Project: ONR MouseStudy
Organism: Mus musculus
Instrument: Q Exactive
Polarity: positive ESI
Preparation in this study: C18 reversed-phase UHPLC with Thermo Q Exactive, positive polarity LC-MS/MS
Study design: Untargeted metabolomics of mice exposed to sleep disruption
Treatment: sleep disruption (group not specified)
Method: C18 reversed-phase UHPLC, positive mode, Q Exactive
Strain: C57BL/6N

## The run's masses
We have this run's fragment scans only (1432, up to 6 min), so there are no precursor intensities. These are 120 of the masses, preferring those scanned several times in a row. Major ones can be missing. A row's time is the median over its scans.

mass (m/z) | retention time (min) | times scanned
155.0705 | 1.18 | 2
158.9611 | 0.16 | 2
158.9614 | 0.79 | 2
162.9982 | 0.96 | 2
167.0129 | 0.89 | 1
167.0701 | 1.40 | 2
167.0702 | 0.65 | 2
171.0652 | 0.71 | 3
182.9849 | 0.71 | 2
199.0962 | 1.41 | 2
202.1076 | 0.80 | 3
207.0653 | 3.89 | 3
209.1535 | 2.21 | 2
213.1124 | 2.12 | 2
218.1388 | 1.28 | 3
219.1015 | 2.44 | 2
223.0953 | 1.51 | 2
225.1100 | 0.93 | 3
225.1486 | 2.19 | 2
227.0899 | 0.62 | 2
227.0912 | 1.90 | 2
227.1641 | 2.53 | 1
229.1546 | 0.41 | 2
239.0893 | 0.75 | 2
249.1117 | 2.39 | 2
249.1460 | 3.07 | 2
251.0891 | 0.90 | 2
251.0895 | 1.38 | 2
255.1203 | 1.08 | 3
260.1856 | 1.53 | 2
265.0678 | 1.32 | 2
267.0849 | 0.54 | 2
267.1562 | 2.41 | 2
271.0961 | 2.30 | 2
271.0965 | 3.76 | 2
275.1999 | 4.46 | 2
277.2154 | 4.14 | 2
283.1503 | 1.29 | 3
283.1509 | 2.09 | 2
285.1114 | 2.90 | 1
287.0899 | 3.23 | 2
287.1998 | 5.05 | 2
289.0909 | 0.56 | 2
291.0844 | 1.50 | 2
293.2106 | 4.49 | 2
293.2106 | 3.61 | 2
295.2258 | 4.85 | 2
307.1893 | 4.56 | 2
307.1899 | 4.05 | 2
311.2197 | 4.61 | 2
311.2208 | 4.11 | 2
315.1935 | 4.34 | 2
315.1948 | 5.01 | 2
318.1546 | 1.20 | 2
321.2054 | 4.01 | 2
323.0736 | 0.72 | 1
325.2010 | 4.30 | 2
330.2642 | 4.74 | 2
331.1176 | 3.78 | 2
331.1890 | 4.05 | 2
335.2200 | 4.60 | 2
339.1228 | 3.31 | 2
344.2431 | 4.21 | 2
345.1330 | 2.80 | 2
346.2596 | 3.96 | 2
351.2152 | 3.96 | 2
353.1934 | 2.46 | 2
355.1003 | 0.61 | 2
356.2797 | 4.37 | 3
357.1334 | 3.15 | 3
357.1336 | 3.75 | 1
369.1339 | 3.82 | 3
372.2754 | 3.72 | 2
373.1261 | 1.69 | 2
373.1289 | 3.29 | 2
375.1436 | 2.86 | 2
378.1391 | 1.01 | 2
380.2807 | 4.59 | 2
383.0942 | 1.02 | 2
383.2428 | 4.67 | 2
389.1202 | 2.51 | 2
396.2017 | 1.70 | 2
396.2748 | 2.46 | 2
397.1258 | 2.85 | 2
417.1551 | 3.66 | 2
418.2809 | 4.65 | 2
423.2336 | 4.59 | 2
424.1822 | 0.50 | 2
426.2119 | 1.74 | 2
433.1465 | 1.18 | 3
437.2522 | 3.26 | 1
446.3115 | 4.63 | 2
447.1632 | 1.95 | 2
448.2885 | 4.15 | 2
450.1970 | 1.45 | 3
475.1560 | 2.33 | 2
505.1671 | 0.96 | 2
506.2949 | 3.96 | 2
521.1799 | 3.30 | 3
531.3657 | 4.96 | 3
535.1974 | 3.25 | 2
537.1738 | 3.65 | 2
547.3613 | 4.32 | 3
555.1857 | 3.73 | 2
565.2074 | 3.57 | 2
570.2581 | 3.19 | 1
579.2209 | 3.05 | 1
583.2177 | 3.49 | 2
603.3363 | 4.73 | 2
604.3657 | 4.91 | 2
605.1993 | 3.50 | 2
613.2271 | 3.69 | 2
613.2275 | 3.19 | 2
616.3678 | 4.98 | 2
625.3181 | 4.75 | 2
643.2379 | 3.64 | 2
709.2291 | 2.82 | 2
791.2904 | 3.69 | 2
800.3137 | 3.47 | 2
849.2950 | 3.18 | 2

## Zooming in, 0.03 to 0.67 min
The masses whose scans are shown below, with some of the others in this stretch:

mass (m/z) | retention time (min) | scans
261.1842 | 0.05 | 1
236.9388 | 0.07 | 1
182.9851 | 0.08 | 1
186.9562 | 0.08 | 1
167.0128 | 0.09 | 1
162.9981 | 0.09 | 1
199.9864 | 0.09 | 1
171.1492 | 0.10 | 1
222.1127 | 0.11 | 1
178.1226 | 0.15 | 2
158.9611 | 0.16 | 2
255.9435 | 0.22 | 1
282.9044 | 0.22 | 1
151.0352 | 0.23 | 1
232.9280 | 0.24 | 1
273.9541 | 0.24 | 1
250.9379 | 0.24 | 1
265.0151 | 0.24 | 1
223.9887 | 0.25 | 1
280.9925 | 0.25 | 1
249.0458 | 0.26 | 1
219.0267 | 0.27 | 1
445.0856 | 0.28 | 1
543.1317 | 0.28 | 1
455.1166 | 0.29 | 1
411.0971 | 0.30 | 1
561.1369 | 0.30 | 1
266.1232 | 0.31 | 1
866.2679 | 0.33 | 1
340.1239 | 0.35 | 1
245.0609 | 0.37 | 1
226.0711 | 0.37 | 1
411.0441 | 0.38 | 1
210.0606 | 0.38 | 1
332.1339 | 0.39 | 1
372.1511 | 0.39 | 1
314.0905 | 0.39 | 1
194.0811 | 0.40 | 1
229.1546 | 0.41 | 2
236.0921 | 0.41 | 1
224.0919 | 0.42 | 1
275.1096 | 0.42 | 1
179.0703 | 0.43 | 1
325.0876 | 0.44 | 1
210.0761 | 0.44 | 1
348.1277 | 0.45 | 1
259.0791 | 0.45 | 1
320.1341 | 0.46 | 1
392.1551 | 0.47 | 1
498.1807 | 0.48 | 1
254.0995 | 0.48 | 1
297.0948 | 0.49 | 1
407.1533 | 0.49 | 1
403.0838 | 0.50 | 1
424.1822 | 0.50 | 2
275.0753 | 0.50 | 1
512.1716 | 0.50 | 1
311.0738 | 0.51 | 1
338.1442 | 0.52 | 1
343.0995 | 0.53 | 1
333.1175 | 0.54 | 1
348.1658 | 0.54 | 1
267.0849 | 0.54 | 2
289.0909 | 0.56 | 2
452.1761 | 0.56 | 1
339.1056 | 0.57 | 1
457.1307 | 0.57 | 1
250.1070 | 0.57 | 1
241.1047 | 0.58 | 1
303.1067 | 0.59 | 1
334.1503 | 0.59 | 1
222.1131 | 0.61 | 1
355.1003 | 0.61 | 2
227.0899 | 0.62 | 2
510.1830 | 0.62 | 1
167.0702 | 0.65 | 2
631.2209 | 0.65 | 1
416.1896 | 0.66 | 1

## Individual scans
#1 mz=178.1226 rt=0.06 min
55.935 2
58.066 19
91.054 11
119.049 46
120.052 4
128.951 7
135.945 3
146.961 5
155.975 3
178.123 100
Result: Tentatively trimethyl(phenacyl)azanium, C[N+](C)(C)CC(=O)c1ccccc1 or a related isomer (C11H16NO, [M]+). Estimated probability 0.51.
Peak formulas, by exact mass:
  58.066 C3H8N+
  91.054 C7H7+ (C4H9NO lost)
  119.049 C8H7O+ (C3H9N lost)
  178.123 precursor
Structure candidates for C11H16NO [M]+, most likely first:
  trimethyl(phenacyl)azanium, C[N+](C)(C)CC(=O)c1ccccc1, p=44%
  not listed, p=56%

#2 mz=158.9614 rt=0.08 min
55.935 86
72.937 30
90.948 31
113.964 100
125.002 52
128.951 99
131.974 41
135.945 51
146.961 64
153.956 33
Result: Reads as salt cluster ion. Estimated probability 0.80.

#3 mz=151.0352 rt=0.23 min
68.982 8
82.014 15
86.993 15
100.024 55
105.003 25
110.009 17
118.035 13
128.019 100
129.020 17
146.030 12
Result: Likely magnesium adduct ion: MgC5H7N2O2+. Estimated probability 0.79.

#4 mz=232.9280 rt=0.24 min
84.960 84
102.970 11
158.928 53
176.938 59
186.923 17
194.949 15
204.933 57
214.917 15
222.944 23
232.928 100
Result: Reads as inorganic or metal-containing ion. Estimated probability 0.80.

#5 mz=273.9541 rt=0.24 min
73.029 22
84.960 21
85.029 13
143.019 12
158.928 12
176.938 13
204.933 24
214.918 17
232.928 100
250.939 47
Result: Reads as inorganic or metal-containing ion. This scan alone may not settle the call. Estimated probability 0.78.

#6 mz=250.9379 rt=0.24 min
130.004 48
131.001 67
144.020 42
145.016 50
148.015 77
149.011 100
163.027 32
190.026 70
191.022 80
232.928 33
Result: Reads as inorganic or metal-containing ion. This scan alone may not settle the call. Estimated probability 0.72.

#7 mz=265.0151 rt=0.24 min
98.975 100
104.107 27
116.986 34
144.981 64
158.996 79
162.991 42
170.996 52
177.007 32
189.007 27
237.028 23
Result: Likely calcium adduct ion: CaC12H10O3Na+. Estimated probability 0.73.

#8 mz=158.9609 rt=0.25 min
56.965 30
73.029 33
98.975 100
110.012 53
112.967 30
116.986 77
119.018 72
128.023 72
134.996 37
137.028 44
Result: Reads as inorganic or metal-containing ion. This scan alone may not settle the call. Estimated probability 0.68.

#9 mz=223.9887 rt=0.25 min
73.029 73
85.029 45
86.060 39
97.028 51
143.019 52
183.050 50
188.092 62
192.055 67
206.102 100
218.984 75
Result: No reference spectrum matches. No formula scored well.

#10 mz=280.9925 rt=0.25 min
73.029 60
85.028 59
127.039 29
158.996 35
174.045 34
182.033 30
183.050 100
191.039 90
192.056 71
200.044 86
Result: Reads as inorganic or metal-containing ion. This scan alone may not settle the call. Estimated probability 0.78.

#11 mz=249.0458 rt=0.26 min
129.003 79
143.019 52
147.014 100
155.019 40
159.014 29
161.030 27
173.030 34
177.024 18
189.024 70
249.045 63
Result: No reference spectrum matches. No formula scored well. Mass differences fit C2H4O2 to 189.024.

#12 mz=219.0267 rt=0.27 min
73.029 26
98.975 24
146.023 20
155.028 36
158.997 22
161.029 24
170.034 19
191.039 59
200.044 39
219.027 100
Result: Ion formula probably C6H12KO6+. Some main peaks are unassigned, so the spectrum may be mixed.

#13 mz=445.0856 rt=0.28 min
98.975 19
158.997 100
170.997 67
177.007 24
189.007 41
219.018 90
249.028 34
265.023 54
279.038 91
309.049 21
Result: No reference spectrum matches. Tentative formulas, best first: C11H27O14P2+, score 0.11. Mass differences fit C6H12O6 to 265.023.

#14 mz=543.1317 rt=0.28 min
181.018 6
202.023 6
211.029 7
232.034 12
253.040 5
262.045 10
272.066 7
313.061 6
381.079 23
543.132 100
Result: Ion C21H28NaO15+, likely [M+Na]+ of C21H28O15; structure open. This scan alone may not settle the call. Estimated probability 0.88.
Peak formulas, by exact mass:
  202.023 C9H7NaO4+•
  232.034 C10H9NaO5+•
  262.045 C11H11NaO6+•
  272.066 C13H13NaO5+•
  381.079 C15H18NaO10+
  543.132 precursor

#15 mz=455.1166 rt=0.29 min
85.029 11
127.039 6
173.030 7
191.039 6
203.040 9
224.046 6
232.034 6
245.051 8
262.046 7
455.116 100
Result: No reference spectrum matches. Tentative formulas, best first: C14H24N4O11P+, score 0.26. Small ions: 85.029 C4H5O2+.

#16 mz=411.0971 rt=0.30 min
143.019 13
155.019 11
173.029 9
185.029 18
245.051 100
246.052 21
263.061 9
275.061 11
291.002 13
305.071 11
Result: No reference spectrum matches. Tentative formulas, best first: C16H19N4O7S+, score 0.35.

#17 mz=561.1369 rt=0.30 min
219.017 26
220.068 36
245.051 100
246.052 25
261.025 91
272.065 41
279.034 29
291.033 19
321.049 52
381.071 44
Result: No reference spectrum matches. No formula scored well.

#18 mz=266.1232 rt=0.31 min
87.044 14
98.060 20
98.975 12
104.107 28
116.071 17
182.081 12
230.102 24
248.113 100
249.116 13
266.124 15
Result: Ion C10H20NO7+, likely [M+H]+ of C10H19NO7; structure open. Estimated probability 0.94. Likely class: Carboxylic acids and derivatives.
Peak formulas, by exact mass:
  87.044 C4H7O2+
  98.060 C5H8NO+
  104.107 C5H14NO+
  116.071 C5H10NO2+
  182.081 C9H12NO3+
  230.102 C10H16NO5+ (2 H2O lost)
  248.113 C10H18NO6+ (H2O lost)
  266.124 precursor
Structure candidates for C10H19NO7 [M+H]+, most likely first:
  1-[(3-carboxypropyl)amino]-1-deoxy-fructofuranose, O=C(O)CCCNCC1(O)OC(CO)C(O)C1O, p=30%
  O=C(O)CCCNCC1(O)OCC(O)C(O)C1O, p=9%
  O=C(O)CCCNC1C(O)OC(CO)C(O)C1O, p=6%
  O=C(O)CCCNCC(=O)C(O)C(O)C(O)CO, p=4%
  O=C(O)CCCNCC1OC(O)(CO)C(O)C1O, p=3%
  not listed, p=48%

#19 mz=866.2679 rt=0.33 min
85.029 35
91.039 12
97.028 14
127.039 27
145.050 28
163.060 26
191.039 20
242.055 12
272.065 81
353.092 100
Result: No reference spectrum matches. No formula scored well. Small ions: 91.039 C3H7O3+, 85.029 C4H5O2+.

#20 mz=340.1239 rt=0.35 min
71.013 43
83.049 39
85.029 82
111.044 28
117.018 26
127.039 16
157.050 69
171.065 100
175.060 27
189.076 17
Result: Ion C12H22NO10+, likely [M+NH4]+ of C12H18O10; structure open. Estimated probability 0.75.
Peak formulas, by exact mass:
  71.013 C3H3O2+
  83.049 C5H7O+
  85.029 C4H5O2+
  111.044 C6H7O2+
  117.018 C4H5O4+
  127.039 C6H7O3+
  157.050 C7H9O4+
  171.065 C8H11O4+
  175.060 C7H11O5+
  189.076 C8H13O5+
Structure candidates for C12H18O10 [M+NH4]+, most likely first:
  Lepidimoic acid, CC1OC(O)C(OC2OC(C(=O)O)=CC(O)C2O)C(O)C1O, p=17%
  CC(O)C(O)C(O)C(C=O)OC1OC(C(=O)O)=CC(O)C1O, p=3%
  not listed, p=80%

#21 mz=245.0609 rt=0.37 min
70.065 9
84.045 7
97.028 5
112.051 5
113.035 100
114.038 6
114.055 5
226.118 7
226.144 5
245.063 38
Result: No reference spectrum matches. No formula scored well. Small ions: 113.035 C4H5N2O2+, 97.028 C5H5O2+, 84.045 C4H6NO+, 70.065 C4H8N+.

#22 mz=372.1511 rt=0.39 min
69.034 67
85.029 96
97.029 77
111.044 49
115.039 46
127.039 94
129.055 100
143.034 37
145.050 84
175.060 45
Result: The ion is C13H26NO11+. Estimated probability 1.00.
Peak formulas, by exact mass:
  69.034 C4H5O+
  85.029 C4H5O2+
  97.029 C5H5O2+
  111.044 C6H7O2+
  115.039 C5H7O3+
  127.039 C6H7O3+
  129.055 C6H9O3+
  143.034 C6H7O4+
  145.050 C6H9O4+
  175.060 C7H11O5+

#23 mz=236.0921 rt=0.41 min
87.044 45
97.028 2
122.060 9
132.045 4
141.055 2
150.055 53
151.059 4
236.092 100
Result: The ion is C12H14NO4+. Estimated probability 1.00.
Peak formulas, by exact mass:
  87.044 C4H7O2+
  97.028 C5H5O2+
  122.060 C7H8NO+
  132.045 C8H6NO+
  141.055 C7H9O3+ (C5H5NO lost)
  150.055 C8H8NO2+ (C4H6O2 lost)
  236.092 precursor

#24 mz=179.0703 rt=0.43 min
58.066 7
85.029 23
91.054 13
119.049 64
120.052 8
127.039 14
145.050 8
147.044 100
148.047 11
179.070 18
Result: The ion is C10H11O3+. Estimated probability 1.00.
Peak formulas, by exact mass:
  85.029 C4H5O2+ (C6H6O lost)
  91.054 C7H7+ (C3H4O3 lost)
  119.049 C8H7O+ (C2H4O2 lost)
  127.039 C6H7O3+ (C4H4 lost)
  147.044 C9H7O2+ (CH4O lost)
  179.070 precursor

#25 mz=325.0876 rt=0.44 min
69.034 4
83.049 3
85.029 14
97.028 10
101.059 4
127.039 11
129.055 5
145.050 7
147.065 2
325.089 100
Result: Ion C13H18NaO8+, likely [M+Na]+ of C13H18O8; structure open. Estimated probability 0.90.
Peak formulas, by exact mass:
  69.034 C4H5O+
  83.049 C5H7O+
  85.029 C4H5O2+
  97.028 C5H5O2+
  101.059 C5H9O2+
  127.039 C6H7O3+
  129.055 C6H9O3+
  145.050 C6H9O4+
  147.065 C6H11O4+
  325.089 precursor

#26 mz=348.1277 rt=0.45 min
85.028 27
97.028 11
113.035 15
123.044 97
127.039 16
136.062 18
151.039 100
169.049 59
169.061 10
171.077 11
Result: Ion C14H22NO9+, likely [M+NH4]+ of C14H18O9; structure open. Estimated probability 0.96. Likely class: Organooxygen compounds.
Peak formulas, by exact mass:
  85.028 C4H5O2+
  97.028 C5H5O2+
  123.044 C7H7O2+
  127.039 C6H7O3+
  151.039 C8H7O3+
  169.049 C8H9O4+
Structure candidates for C14H18O9 [M+NH4]+, most likely first:
  O=C(O)Cc1ccc(O)cc1OC1OC(CO)C(O)C(O)C1O, p=21%
  Phenylacetic acid + 2O, O-Hex, O=C(O)Cc1cc(O)ccc1OC1OC(CO)C(O)C(O)C1O, p=4%
  not listed, p=75%

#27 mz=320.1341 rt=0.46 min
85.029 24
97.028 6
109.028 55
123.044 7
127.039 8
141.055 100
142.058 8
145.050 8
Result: The ion is C13H22NO8+. Estimated probability 1.00. Likely class: Organooxygen compounds.
Peak formulas, by exact mass:
  85.029 C4H5O2+
  97.028 C5H5O2+
  109.028 C6H5O2+
  123.044 C7H7O2+
  127.039 C6H7O3+
  141.055 C7H9O3+
  145.050 C6H9O4+

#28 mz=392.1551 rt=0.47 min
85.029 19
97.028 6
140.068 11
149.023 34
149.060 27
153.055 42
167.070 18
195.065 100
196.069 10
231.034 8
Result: Ion C16H26NO10+, likely [M+NH4]+ of C16H22O10; structure open. Estimated probability 0.95.
Peak formulas, by exact mass:
  85.029 C4H5O2+
  97.028 C5H5O2+
  149.023 C8H5O3+
  149.060 C9H9O2+
  153.055 C8H9O3+
  167.070 C9H11O3+
  195.065 C10H11O4+

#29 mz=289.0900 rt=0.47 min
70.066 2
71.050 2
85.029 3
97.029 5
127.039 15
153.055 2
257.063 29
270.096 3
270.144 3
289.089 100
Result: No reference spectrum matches. No formula scored well. Mass differences fit CH4O to 257.063. Small ions: 127.039 C6H7O3+, 97.029 C5H5O2+, 85.029 C4H5O2+, 71.050 C4H7O+, 70.066 C4H8N+.

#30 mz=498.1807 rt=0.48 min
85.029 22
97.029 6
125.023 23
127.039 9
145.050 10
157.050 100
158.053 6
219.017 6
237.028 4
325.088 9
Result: Ion C19H32NO14+, likely [M+NH4]+ of C19H28O14; structure open. Estimated probability 0.98.
Peak formulas, by exact mass:
  85.029 C4H5O2+
  97.029 C5H5O2+
  125.023 C6H5O3+
  127.039 C6H7O3+
  145.050 C6H9O4+
  157.050 C7H9O4+
Structure candidates for C19H28O14 [M+NH4]+, most likely first:
  COc1cc(OC2OC(COC3OC(CO)C(O)C(O)C3O)C(O)C(O)C2O)cc(O)c1O (in silico), p=9%
  COc1c(O)cc(OC2OC(COC3OC(CO)C(O)C(O)C3O)C(O)C(O)C2O)cc1O (in silico), p=4%
  not listed, p=87%

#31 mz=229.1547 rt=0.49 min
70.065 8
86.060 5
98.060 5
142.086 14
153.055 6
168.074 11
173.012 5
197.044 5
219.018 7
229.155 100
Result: Ion formula probably C11H21N2O3+.

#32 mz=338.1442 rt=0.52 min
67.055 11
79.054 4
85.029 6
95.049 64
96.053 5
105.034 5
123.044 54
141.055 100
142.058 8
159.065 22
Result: Ion C13H24NO9+, likely [M+NH4]+ of C13H20O9; structure open. Estimated probability 0.99.
Peak formulas, by exact mass:
  67.055 C5H7+
  79.054 C6H7+
  85.029 C4H5O2+
  95.049 C6H7O+
  105.034 C7H5O+
  123.044 C7H7O2+
  141.055 C7H9O3+
  159.065 C7H11O4+

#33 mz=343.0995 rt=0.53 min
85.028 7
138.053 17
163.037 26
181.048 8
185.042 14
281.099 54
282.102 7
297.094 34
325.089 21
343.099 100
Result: Elutes with scan 32, and together they fit one molecule, C13H20O9, as [M+NH4]+ there and [M+Na]+ here. That would make the ion C13H20NaO9+.
Peak formulas, by exact mass:
  85.028 C4H5O2+
  163.037 C7H8NaO3+
  181.048 C7H10NaO4+
  185.042 C6H10NaO5+
  281.099 C12H18NaO6+ (CH2O3 lost)
  297.094 C12H18NaO7+ (CH2O2 lost)
  325.089 C13H18NaO8+ (H2O lost)
  343.099 precursor

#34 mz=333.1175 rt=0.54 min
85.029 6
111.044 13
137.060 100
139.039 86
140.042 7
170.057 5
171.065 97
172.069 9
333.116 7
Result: Ion C14H21O9+, likely [M+H]+ of C14H20O9; structure open. Estimated probability 0.98.
Peak formulas, by exact mass:
  85.029 C4H5O2+
  111.044 C6H7O2+
  137.060 C8H9O2+
  139.039 C7H7O3+
  171.065 C8H11O4+
  333.116 precursor

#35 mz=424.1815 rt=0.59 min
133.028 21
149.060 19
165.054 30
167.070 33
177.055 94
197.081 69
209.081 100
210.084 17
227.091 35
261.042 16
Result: Ion C17H30NO11+, likely [M+NH4]+ of C17H26O11; structure open. Estimated probability 0.98.
Peak formulas, by exact mass:
  133.028 C8H5O2+
  149.060 C9H9O2+
  165.054 C9H9O3+
  167.070 C9H11O3+
  177.055 C10H9O3+
  197.081 C10H13O4+
  209.081 C11H13O4+
  227.091 C11H15O5+
Structure candidates for C17H26O11 [M+NH4]+, most likely first:
  COc1cc(C(O)C(O)CO)cc(OC)c1OC1OC(CO)C(O)C(O)C1O, p=10%
  not listed, p=90%

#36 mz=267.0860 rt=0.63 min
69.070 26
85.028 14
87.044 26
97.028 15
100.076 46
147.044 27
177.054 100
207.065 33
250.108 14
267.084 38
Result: Ion formula probably C13H15O6+. Estimated probability 0.85.
Peak formulas, by exact mass:
  69.070 C5H9+
  85.028 C4H5O2+
  87.044 C4H7O2+
  97.028 C5H5O2+
  147.044 C9H7O2+
  177.054 C10H9O3+ (C3H6O3 lost)
  207.065 C11H11O4+ (C2H4O2 lost)
  267.084 precursor

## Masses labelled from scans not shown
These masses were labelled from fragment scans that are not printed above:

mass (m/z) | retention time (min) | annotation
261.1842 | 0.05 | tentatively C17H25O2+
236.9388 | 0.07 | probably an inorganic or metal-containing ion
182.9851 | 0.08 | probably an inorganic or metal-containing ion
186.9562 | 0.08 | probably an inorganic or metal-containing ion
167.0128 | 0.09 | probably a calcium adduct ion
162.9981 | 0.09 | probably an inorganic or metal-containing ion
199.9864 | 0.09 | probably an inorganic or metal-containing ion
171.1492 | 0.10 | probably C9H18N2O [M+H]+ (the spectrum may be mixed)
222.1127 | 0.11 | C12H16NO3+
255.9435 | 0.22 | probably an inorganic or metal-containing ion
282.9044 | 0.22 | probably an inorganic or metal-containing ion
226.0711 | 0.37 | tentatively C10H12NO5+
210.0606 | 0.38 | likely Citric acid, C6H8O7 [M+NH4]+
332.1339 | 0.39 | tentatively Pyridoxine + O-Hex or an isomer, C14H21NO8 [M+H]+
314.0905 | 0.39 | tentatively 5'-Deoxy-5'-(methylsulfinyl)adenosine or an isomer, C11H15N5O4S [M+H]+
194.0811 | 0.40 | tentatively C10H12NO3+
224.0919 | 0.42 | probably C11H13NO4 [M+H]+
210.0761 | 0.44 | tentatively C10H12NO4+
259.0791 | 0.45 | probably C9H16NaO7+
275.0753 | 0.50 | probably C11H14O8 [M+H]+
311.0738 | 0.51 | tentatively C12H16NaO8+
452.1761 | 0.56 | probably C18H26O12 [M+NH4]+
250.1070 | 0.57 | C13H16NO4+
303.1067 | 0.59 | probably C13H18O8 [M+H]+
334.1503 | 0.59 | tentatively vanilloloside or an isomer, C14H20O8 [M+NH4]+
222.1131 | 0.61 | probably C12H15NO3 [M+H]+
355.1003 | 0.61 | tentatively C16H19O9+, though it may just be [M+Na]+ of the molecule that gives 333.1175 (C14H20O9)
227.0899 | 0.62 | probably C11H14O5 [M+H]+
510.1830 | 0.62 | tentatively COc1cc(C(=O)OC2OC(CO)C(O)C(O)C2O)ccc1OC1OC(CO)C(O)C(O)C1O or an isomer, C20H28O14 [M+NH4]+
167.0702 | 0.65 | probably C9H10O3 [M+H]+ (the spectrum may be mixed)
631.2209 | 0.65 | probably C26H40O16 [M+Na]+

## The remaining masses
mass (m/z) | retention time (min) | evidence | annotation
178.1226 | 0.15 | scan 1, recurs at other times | tentatively trimethyl(phenacyl)azanium or an isomer, C11H16NO [M]+ (perhaps background, or a peak's tail)
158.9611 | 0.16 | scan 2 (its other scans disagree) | probably a salt cluster ion
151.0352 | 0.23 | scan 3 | probably a magnesium adduct ion
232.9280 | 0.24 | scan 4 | probably an inorganic or metal-containing ion
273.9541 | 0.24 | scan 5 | probably an inorganic or metal-containing ion
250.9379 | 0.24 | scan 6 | probably an inorganic or metal-containing ion
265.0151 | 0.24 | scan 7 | probably a calcium adduct ion
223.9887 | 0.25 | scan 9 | unlabelled
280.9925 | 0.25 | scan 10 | probably an inorganic or metal-containing ion
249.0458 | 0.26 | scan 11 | unlabelled
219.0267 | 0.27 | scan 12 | tentatively C6H12KO6+ (the spectrum may be mixed)
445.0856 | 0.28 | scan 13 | unlabelled
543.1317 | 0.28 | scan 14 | probably C21H28O15 [M+Na]+
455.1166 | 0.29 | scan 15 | unlabelled
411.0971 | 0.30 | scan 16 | unlabelled
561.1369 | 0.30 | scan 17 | unlabelled
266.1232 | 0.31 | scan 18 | probably C10H19NO7 [M+H]+
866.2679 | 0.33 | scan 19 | unlabelled
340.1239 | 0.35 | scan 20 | probably C12H18O10 [M+NH4]+
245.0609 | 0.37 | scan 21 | unlabelled
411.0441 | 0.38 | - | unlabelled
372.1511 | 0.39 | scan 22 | C13H26NO11+
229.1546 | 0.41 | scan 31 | tentatively C11H21N2O3+
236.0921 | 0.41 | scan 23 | C12H14NO4+
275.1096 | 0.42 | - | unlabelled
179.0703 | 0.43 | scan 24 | C10H11O3+
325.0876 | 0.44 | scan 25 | probably C13H18O8 [M+Na]+
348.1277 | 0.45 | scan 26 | probably C14H18O9 [M+NH4]+
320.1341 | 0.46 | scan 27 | C13H22NO8+
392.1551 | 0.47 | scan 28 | probably C16H22O10 [M+NH4]+
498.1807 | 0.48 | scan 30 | probably C19H28O14 [M+NH4]+
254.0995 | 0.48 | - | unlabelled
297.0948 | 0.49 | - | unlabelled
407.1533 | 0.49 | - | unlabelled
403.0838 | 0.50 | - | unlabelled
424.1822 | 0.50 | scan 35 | probably C17H26O11 [M+NH4]+
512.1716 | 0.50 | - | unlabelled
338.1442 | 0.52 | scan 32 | probably C13H20O9 [M+NH4]+
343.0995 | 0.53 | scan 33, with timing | probably [M+Na]+ of the molecule that gives 338.1442 (C13H20O9)
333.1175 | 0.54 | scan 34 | probably C14H20O9 [M+H]+
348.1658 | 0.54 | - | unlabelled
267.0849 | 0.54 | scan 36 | tentatively C13H15O6+
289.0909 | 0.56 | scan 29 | unlabelled
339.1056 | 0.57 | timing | probably [M+Na]+ of the molecule that gives 334.1503 (tentatively vanilloloside or an isomer)
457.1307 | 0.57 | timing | probably [M+Na]+ of the molecule that gives 452.1761 (C18H26O12)
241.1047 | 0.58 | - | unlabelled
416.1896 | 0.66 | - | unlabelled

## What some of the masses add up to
- At 0.52 min, 2 masses probably come from one molecule, C13H20O9: 338.1442 [M+NH4]+ and 343.0995 [M+Na]+.
- At 0.56 min, 2 masses probably come from one molecule, C18H26O12: 452.1761 [M+NH4]+ and 457.1307 [M+Na]+.
- At 0.59 min, 2 masses probably come from one molecule, tentatively vanilloloside or an isomer (C14H20O8): 334.1503 [M+NH4]+ and 339.1056 [M+Na]+.